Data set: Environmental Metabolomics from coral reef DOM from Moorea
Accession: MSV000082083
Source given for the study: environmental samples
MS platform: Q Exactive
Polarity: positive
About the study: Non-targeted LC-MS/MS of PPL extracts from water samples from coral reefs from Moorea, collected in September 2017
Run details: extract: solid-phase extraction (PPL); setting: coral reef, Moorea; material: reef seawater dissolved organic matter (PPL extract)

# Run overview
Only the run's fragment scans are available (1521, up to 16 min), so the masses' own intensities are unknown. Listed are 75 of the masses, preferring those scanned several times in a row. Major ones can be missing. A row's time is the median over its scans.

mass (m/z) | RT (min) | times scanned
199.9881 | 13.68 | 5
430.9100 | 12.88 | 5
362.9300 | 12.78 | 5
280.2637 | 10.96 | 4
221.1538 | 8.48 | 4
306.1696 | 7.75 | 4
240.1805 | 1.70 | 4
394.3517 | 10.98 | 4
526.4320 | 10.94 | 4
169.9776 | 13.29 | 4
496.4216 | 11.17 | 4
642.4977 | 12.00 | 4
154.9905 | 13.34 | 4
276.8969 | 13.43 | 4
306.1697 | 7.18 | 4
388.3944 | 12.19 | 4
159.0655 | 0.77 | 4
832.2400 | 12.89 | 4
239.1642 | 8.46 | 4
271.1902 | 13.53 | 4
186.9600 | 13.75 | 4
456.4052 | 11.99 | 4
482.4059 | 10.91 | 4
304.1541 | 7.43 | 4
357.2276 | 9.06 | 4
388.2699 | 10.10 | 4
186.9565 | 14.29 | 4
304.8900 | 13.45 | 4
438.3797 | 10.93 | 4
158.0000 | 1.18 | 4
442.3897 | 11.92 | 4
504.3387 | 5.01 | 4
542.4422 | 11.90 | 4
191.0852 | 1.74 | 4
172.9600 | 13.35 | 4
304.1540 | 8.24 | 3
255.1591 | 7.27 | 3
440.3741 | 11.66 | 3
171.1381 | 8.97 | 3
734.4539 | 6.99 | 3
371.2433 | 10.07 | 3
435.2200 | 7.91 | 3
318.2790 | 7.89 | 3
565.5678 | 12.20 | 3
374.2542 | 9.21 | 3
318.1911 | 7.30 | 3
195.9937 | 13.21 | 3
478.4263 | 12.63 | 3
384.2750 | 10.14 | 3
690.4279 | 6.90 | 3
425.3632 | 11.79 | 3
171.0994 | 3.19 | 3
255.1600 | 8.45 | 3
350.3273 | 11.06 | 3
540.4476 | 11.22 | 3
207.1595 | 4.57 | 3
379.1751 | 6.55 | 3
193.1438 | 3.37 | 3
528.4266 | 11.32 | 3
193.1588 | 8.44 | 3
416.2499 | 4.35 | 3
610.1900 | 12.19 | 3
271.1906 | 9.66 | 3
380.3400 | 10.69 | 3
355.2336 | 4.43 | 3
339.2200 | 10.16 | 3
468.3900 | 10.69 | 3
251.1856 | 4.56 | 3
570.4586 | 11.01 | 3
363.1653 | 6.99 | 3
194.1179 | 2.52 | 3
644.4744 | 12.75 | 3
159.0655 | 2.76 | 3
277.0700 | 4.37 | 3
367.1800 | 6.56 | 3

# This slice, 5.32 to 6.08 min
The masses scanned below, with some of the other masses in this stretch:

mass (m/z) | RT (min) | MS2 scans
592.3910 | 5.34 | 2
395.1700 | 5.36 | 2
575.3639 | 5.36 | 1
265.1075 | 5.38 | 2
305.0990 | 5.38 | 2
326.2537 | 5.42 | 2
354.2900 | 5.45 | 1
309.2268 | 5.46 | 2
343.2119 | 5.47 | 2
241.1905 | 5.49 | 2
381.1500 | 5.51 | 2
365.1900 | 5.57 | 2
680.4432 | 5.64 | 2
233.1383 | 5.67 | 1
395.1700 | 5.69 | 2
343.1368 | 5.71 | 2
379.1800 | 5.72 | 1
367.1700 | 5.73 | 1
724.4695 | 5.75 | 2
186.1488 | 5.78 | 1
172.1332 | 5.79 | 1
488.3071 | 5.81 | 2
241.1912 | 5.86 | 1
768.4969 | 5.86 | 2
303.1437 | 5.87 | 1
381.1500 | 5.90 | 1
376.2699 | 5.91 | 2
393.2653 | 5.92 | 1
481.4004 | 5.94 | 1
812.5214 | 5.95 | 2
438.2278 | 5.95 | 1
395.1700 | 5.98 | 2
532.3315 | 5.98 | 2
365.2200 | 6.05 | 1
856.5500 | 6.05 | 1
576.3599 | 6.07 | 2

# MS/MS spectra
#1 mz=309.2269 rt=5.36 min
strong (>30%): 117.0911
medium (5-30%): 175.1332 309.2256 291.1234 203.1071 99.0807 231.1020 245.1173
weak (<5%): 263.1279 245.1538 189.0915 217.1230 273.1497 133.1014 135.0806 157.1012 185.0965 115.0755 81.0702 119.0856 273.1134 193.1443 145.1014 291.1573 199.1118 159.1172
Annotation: Likely formula C15H32O6 ([M+H]+, ion C15H33O6+).
Possible structures for C15H32O6 [M+H]+ (probability): PPG (5), CC(O)COC(C)COC(C)COC(C)COC(C)CO: 19%; OCCCOCCCOCCCOCCCOCCCO: 10%; CC(O)COCC(C)OC(C)COCC(C)OC(C)CO: 8%; CC(O)COC(C)COCC(C)OCC(C)OCC(C)O: 5%; CC(O)COCC(C)OCC(C)OCC(C)OCC(C)O (in silico): 3%; something else: 55%
Peak assignments: 99.0807 = C6H11O+; 117.0911 = C6H13O2+ loss of C9H20O4; 175.1332 = C9H19O3+ loss of C6H14O3; 309.2256 = C15H33O6+ (precursor)

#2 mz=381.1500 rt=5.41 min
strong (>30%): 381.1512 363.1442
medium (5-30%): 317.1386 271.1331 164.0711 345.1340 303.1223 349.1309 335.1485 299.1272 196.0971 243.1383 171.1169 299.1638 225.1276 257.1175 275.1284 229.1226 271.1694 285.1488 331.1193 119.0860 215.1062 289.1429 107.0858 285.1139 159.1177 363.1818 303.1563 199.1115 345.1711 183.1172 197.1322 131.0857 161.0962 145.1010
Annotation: Low-mass fragments fit 171.1169 C13H15+, 159.1177 C12H15+, 145.1010 C11H13+, 131.0857 C10H11+, 119.0860 C9H11+, 107.0858 C8H11+. Formula: undetermined. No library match.

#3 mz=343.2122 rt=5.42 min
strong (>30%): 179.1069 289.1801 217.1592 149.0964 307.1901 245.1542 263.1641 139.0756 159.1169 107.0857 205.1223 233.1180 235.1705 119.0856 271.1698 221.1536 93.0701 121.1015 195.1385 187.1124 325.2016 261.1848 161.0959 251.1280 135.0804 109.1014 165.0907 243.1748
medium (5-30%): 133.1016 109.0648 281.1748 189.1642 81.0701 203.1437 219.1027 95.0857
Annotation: Ion formula C18H31O6+; adduct and structure open.
Peak assignments: 81.0701 = C6H9+; 93.0701 = C7H9+; 95.0857 = C7H11+; 107.0857 = C8H11+; 109.0648 = C7H9O+; 109.1014 = C8H13+; 119.0856 = C9H11+; 121.1015 = C9H13+; 133.1016 = C10H13+; 135.0804 = C9H11O+; 139.0756 = C8H11O2+; 149.0964 = C10H13O+ loss of C8H18O5; 159.1169 = C12H15+; 161.0959 = C11H13O+; 165.0907 = C10H13O2+ loss of C8H18O4; 179.1069 = C11H15O2+ loss of C7H16O4; 187.1124 = C13H15O+; 189.1642 = C14H21+ loss of C4H10O6; 195.1385 = C12H19O2+ loss of C6H12O4; 217.1592 = C15H21O+; 221.1536 = C14H21O2+ loss of C4H10O4; 235.1705 = C15H23O2+ loss of C3H8O4; 243.1748 = C17H23O+; 245.1542 = C16H21O2+; 261.1848 = C17H25O2+; 263.1641 = C16H23O3+; 271.1698 = C18H23O2+; 281.1748 = C16H25O4+ loss of C2H6O2; 289.1801 = C18H25O3+ loss of 3 H2O; 307.1901 = C18H27O4+ loss of 2 H2O; 325.2016 = C18H29O5+ loss of H2O

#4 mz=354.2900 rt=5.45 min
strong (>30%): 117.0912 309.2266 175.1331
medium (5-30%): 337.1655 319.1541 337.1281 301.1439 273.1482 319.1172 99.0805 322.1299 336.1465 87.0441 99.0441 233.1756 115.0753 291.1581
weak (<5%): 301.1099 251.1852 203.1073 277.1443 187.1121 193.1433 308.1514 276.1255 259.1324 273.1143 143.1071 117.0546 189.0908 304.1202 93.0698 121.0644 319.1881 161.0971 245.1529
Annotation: Low-mass fragments fit 117.0912 C6H13O2+, 87.0441 C4H7O2+. Formula: undetermined. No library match.

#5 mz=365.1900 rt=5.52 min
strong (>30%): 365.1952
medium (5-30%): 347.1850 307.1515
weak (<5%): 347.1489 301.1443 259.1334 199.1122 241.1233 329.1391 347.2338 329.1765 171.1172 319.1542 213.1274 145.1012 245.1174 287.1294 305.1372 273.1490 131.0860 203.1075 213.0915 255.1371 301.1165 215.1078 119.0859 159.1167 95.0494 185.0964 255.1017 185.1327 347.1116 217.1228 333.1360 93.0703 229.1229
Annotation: Low-mass fragments fit 171.1172 C13H15+, 159.1167 C12H15+, 145.1012 C11H13+, 131.0860 C10H11+, 119.0859 C9H11+, 95.0494 C6H7O+, 93.0703 C7H9+. Formula: undetermined. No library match.

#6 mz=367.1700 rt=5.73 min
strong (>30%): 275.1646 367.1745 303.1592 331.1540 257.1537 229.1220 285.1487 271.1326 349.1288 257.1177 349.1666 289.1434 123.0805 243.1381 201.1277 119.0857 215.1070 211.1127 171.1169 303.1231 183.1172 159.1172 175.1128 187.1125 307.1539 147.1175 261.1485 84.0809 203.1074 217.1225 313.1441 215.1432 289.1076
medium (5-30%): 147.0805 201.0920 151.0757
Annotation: Low-mass fragments fit 171.1169 C13H15+, 159.1172 C12H15+, 147.1175 C11H15+, 119.0857 C9H11+, 84.0809 C5H10N+. Formula: undetermined. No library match.

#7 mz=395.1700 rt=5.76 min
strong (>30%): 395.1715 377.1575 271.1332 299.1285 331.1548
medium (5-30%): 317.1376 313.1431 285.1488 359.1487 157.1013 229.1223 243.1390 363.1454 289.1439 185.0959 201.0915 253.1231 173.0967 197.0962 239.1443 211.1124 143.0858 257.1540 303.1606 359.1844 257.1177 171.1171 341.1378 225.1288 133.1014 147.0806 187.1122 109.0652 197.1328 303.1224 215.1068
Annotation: Likely formula C20H26O8 ([M+H]+, ion C20H27O8+).
Peak assignments: 109.0652 = C7H9O+; 133.1014 = C10H13+; 143.0858 = C11H11+; 147.0806 = C10H11O+; 157.1013 = C12H13+; 171.1171 = C13H15+; 173.0967 = C12H13O+; 185.0959 = C13H13O+; 187.1122 = C13H15O+; 197.0962 = C14H13O+ loss of C6H14O7; 197.1328 = C15H17+ loss of C5H10O8; 201.0915 = C13H13O2+ loss of C7H14O6; 211.1124 = C15H15O+ loss of C5H12O7; 215.1068 = C14H15O2+ loss of C6H12O6; 225.1288 = C16H17O+ loss of C4H10O7; 229.1223 = C15H17O2+ loss of C5H10O6; 239.1443 = C17H19O+ loss of C3H8O7; 243.1390 = C16H19O2+ loss of C4H8O6; 253.1231 = C17H17O2+; 257.1177 = C16H17O3+ loss of C4H10O5; 257.1540 = C17H21O2+ loss of C3H6O6; 271.1332 = C17H19O3+ loss of C3H8O5; 285.1488 = C18H21O3+ loss of C2H6O5; 289.1439 = C17H21O4+ loss of C3H6O4; 299.1285 = C18H19O4+; 303.1224 = C17H19O5+ loss of C3H8O3; 303.1606 = C18H23O4+ loss of C2H4O4; 313.1431 = C19H21O4+; 317.1376 = C18H21O5+ loss of C2H6O3; 331.1548 = C19H23O5+ loss of CH2O2 + H2O; 341.1378 = C20H21O5+ loss of 3 H2O; 359.1487 = C20H23O6+ loss of 2 H2O; 363.1454 = C19H23O7+ loss of CH4O; 395.1715 = C20H27O8+ (precursor)

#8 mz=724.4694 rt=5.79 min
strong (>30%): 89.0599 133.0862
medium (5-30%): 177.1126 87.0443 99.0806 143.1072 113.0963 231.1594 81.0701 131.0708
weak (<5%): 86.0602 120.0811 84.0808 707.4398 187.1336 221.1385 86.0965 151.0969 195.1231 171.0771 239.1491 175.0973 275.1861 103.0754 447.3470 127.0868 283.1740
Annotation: Likely formula C32H66O16 ([M+NH4]+, ion C32H70NO16+). Likely class: Organooxygen compounds. A better scan would help confirm this.
Peak assignments: 81.0701 = C6H9+; 87.0443 = C4H7O2+; 89.0599 = C4H9O2+; 99.0806 = C6H11O+; 113.0963 = C7H13O+; 131.0708 = C6H11O3+; 133.0862 = C6H13O3+; 143.1072 = C8H15O2+; 177.1126 = C8H17O4+; 231.1594 = C12H23O4+

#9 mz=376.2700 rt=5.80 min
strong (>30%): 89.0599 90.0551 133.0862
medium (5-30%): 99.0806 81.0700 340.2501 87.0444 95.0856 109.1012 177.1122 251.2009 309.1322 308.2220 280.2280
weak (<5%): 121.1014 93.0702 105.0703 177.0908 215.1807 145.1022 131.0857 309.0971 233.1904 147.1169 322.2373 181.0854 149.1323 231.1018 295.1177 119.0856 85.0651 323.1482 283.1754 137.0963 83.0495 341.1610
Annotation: Likely formula C19H37NO6 ([M+H]+, ion C19H38NO6+).
Peak assignments: 81.0700 = C6H9+; 87.0444 = C4H7O2+; 89.0599 = C4H9O2+; 90.0551 = C3H8NO2+; 95.0856 = C7H11+; 99.0806 = C6H11O+; 109.1012 = C8H13+; 133.0862 = C6H13O3+; 177.1122 = C8H17O4+ loss of C11H21NO2; 251.2009 = C16H27O2+; 280.2280 = C17H30NO2+; 308.2220 = C18H30NO3+; 340.2501 = C19H34NO4+ loss of 2 H2O

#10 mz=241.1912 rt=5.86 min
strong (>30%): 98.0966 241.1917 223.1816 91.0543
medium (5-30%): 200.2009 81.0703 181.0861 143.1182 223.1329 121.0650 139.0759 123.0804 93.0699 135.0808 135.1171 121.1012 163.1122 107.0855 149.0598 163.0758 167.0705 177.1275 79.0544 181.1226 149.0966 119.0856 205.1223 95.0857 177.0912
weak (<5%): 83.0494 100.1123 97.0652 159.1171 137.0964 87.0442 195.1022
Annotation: Likely formula C13H24N2O2 ([M+H]+, ion C13H25N2O2+).
Peak assignments: 79.0544 = C6H7+ loss of C7H18N2O2; 81.0703 = C6H9+ loss of C7H16N2O2; 83.0494 = C5H7O+ loss of C8H18N2O; 87.0442 = C4H7O2+ loss of C9H18N2; 91.0543 = C7H7+; 93.0699 = C7H9+ loss of C6H16N2O2; 95.0857 = C7H11+ loss of C6H14N2O2; 97.0652 = C6H9O+ loss of C7H16N2O; 98.0966 = C6H12N+ loss of C7H13NO2; 100.1123 = C6H14N+ loss of C7H11NO2; 107.0855 = C8H11+ loss of C5H14N2O2; 119.0856 = C9H11+; 121.0650 = C8H9O+; 121.1012 = C9H13+ loss of C4H12N2O2; 123.0804 = C8H11O+ loss of C5H14N2O; 135.1171 = C10H15+ loss of C3H10N2O2; 137.0964 = C9H13O+ loss of C4H12N2O; 139.0759 = C8H11O2+ loss of C5H14N2; 143.1182 = C7H15N2O+ loss of C6H10O; 149.0966 = C10H13O+; 159.1171 = C12H15+; 163.1122 = C11H15O+; 177.1275 = C12H17O+; 181.1226 = C11H17O2+ loss of C2H8N2; 223.1816 = C13H23N2O+ loss of H2O; 241.1917 = C13H25N2O2+ (precursor)

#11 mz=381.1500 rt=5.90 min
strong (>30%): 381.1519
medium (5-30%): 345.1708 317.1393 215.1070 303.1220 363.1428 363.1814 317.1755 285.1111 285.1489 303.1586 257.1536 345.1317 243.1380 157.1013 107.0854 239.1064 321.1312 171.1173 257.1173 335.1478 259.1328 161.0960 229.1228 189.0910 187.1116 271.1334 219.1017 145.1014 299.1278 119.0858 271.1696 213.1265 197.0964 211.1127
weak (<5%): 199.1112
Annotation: Likely calcium adduct ion: CaC14H31NO6S+.

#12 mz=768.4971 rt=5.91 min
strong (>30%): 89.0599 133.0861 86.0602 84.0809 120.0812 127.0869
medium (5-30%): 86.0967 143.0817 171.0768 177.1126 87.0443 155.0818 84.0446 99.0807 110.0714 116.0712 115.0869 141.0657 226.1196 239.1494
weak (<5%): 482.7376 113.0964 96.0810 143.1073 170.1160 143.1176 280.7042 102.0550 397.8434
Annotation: Ion formula C34H74NO17+; adduct and structure open. Likely class: Organooxygen compounds. A better scan would help confirm this.
Peak assignments: 87.0443 = C4H7O2+; 89.0599 = C4H9O2+; 99.0807 = C6H11O+; 113.0964 = C7H13O+; 133.0861 = C6H13O3+; 143.1073 = C8H15O2+; 177.1126 = C8H17O4+; 239.1494 = C10H23O6+

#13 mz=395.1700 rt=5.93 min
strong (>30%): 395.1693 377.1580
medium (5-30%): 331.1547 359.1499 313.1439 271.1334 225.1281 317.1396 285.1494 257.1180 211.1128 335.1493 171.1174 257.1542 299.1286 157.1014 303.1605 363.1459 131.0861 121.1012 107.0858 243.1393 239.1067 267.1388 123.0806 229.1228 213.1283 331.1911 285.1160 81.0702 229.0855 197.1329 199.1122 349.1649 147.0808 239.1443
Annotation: Likely formula C20H26O8 ([M+H]+, ion C20H27O8+).
Peak assignments: 81.0702 = C6H9+; 107.0858 = C8H11+; 121.1012 = C9H13+; 123.0806 = C8H11O+; 131.0861 = C10H11+; 147.0808 = C10H11O+; 157.1014 = C12H13+; 171.1174 = C13H15+; 197.1329 = C15H17+ loss of C5H10O8; 199.1122 = C14H15O+ loss of C6H12O7; 211.1128 = C15H15O+ loss of C5H12O7; 213.1283 = C15H17O+ loss of C5H10O7; 225.1281 = C16H17O+ loss of C4H10O7; 229.0855 = C14H13O3+ loss of C6H14O5; 229.1228 = C15H17O2+ loss of C5H10O6; 239.1443 = C17H19O+ loss of C3H8O7; 243.1393 = C16H19O2+ loss of C4H8O6; 257.1180 = C16H17O3+ loss of C4H10O5; 257.1542 = C17H21O2+ loss of C3H6O6; 267.1388 = C18H19O2+; 271.1334 = C17H19O3+ loss of C3H8O5; 285.1494 = C18H21O3+ loss of C2H6O5; 299.1286 = C18H19O4+; 303.1605 = C18H23O4+ loss of C2H4O4; 313.1439 = C19H21O4+; 317.1396 = C18H21O5+ loss of C2H6O3; 331.1547 = C19H23O5+ loss of CH2O2 + H2O; 335.1493 = C18H23O6+ loss of C2H4O2; 349.1649 = C19H25O6+ loss of CH2O2; 359.1499 = C20H23O6+ loss of 2 H2O; 363.1459 = C19H23O7+ loss of CH4O; 395.1693 = C20H27O8+ (precursor)

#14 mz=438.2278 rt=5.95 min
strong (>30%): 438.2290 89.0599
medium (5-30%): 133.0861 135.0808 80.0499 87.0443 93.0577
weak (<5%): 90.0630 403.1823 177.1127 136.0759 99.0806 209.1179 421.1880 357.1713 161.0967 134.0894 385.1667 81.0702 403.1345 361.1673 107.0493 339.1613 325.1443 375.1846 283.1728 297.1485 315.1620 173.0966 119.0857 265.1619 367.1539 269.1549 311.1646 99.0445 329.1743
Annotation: Likely formula C26H32NO5 ([M]+, ion C26H32NO5+). A better scan would help confirm this.
Possible structures for C26H32NO5 [M]+ (probability): CC(C)(c1ccc(OCC(O)CO)cc1)c1ccc(OCC(O)C[n+]2ccccc2)cc1 (in silico): 16%; something else: 84%
Peak assignments: 80.0499 = C5H6N+; 81.0702 = C6H9+; 87.0443 = C4H7O2+; 93.0577 = C6H7N+•; 99.0806 = C6H11O+; 107.0493 = C7H7O+; 135.0808 = C9H11O+; 136.0759 = C8H10NO+; 161.0967 = C11H13O+; 209.1179 = C12H17O3+; 339.1613 = C21H23O4+ loss of C5H9NO; 357.1713 = C21H25O5+ loss of C5H7N; 438.2290 = C26H32NO5+ (precursor)

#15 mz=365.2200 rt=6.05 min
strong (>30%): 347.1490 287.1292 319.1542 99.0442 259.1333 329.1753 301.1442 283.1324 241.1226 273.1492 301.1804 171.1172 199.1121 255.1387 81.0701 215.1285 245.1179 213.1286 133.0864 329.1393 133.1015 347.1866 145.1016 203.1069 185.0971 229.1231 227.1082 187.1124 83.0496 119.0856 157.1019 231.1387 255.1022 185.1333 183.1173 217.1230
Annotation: Low-mass fragments fit 171.1172 C13H15+, 157.1019 C12H13+, 145.1016 C11H13+, 133.1015 C10H13+, 133.0864 C6H13O3+, 119.0856 C9H11+, 99.0442 C5H7O2+, 83.0496 C5H7O+, 81.0701 C6H9+. Formula: undetermined. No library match.

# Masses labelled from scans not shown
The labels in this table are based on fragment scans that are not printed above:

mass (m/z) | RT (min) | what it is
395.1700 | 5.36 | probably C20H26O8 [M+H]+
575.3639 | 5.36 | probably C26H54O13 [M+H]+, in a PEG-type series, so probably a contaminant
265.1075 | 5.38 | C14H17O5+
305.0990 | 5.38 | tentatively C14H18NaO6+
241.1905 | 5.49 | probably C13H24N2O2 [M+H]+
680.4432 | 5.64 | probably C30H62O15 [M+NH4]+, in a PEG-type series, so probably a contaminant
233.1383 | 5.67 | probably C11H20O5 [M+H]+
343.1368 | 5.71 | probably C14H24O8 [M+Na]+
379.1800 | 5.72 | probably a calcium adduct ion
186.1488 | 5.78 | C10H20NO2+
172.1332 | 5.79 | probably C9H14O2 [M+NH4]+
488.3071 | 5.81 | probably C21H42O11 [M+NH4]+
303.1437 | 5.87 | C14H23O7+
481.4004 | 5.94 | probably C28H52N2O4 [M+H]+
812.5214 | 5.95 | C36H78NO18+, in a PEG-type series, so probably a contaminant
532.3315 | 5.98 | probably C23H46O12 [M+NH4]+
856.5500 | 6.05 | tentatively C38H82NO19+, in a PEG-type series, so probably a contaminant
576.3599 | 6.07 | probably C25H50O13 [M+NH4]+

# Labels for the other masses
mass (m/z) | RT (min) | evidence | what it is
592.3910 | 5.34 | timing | probably [M+NH4]+ of the molecule that gives 575.3639 (C26H54O13), in a PEG-type series, so probably a contaminant
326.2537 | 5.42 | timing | probably [M+NH4]+ of the molecule that gives 309.2268 (C15H32O6)
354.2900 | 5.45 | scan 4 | not assigned
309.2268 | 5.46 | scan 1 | probably C15H32O6 [M+H]+
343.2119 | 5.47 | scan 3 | C18H31O6+
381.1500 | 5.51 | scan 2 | not assigned
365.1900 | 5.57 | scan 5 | not assigned
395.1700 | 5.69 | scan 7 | probably C20H26O8 [M+H]+
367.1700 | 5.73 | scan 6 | not assigned
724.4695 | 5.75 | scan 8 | probably C32H66O16 [M+NH4]+, in a PEG-type series, so probably a contaminant
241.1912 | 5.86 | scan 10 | probably C13H24N2O2 [M+H]+
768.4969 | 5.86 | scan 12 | probably C34H74NO17+, in a PEG-type series, so probably a contaminant
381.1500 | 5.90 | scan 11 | probably a calcium adduct ion
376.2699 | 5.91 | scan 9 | probably C19H37NO6 [M+H]+
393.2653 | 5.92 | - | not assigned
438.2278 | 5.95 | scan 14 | probably C26H32NO5 [M]+
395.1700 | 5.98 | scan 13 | probably C20H26O8 [M+H]+
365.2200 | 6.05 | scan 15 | not assigned

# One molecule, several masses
- At 5.36 min, 2 masses probably come from one molecule, C26H54O13, in a PEG-type series, so probably a contaminant: 575.3639 [M+H]+ and 592.3910 [M+NH4]+.
- At 5.46 min, 2 masses probably come from one molecule, C15H32O6: 309.2268 [M+H]+ and 326.2537 [M+NH4]+.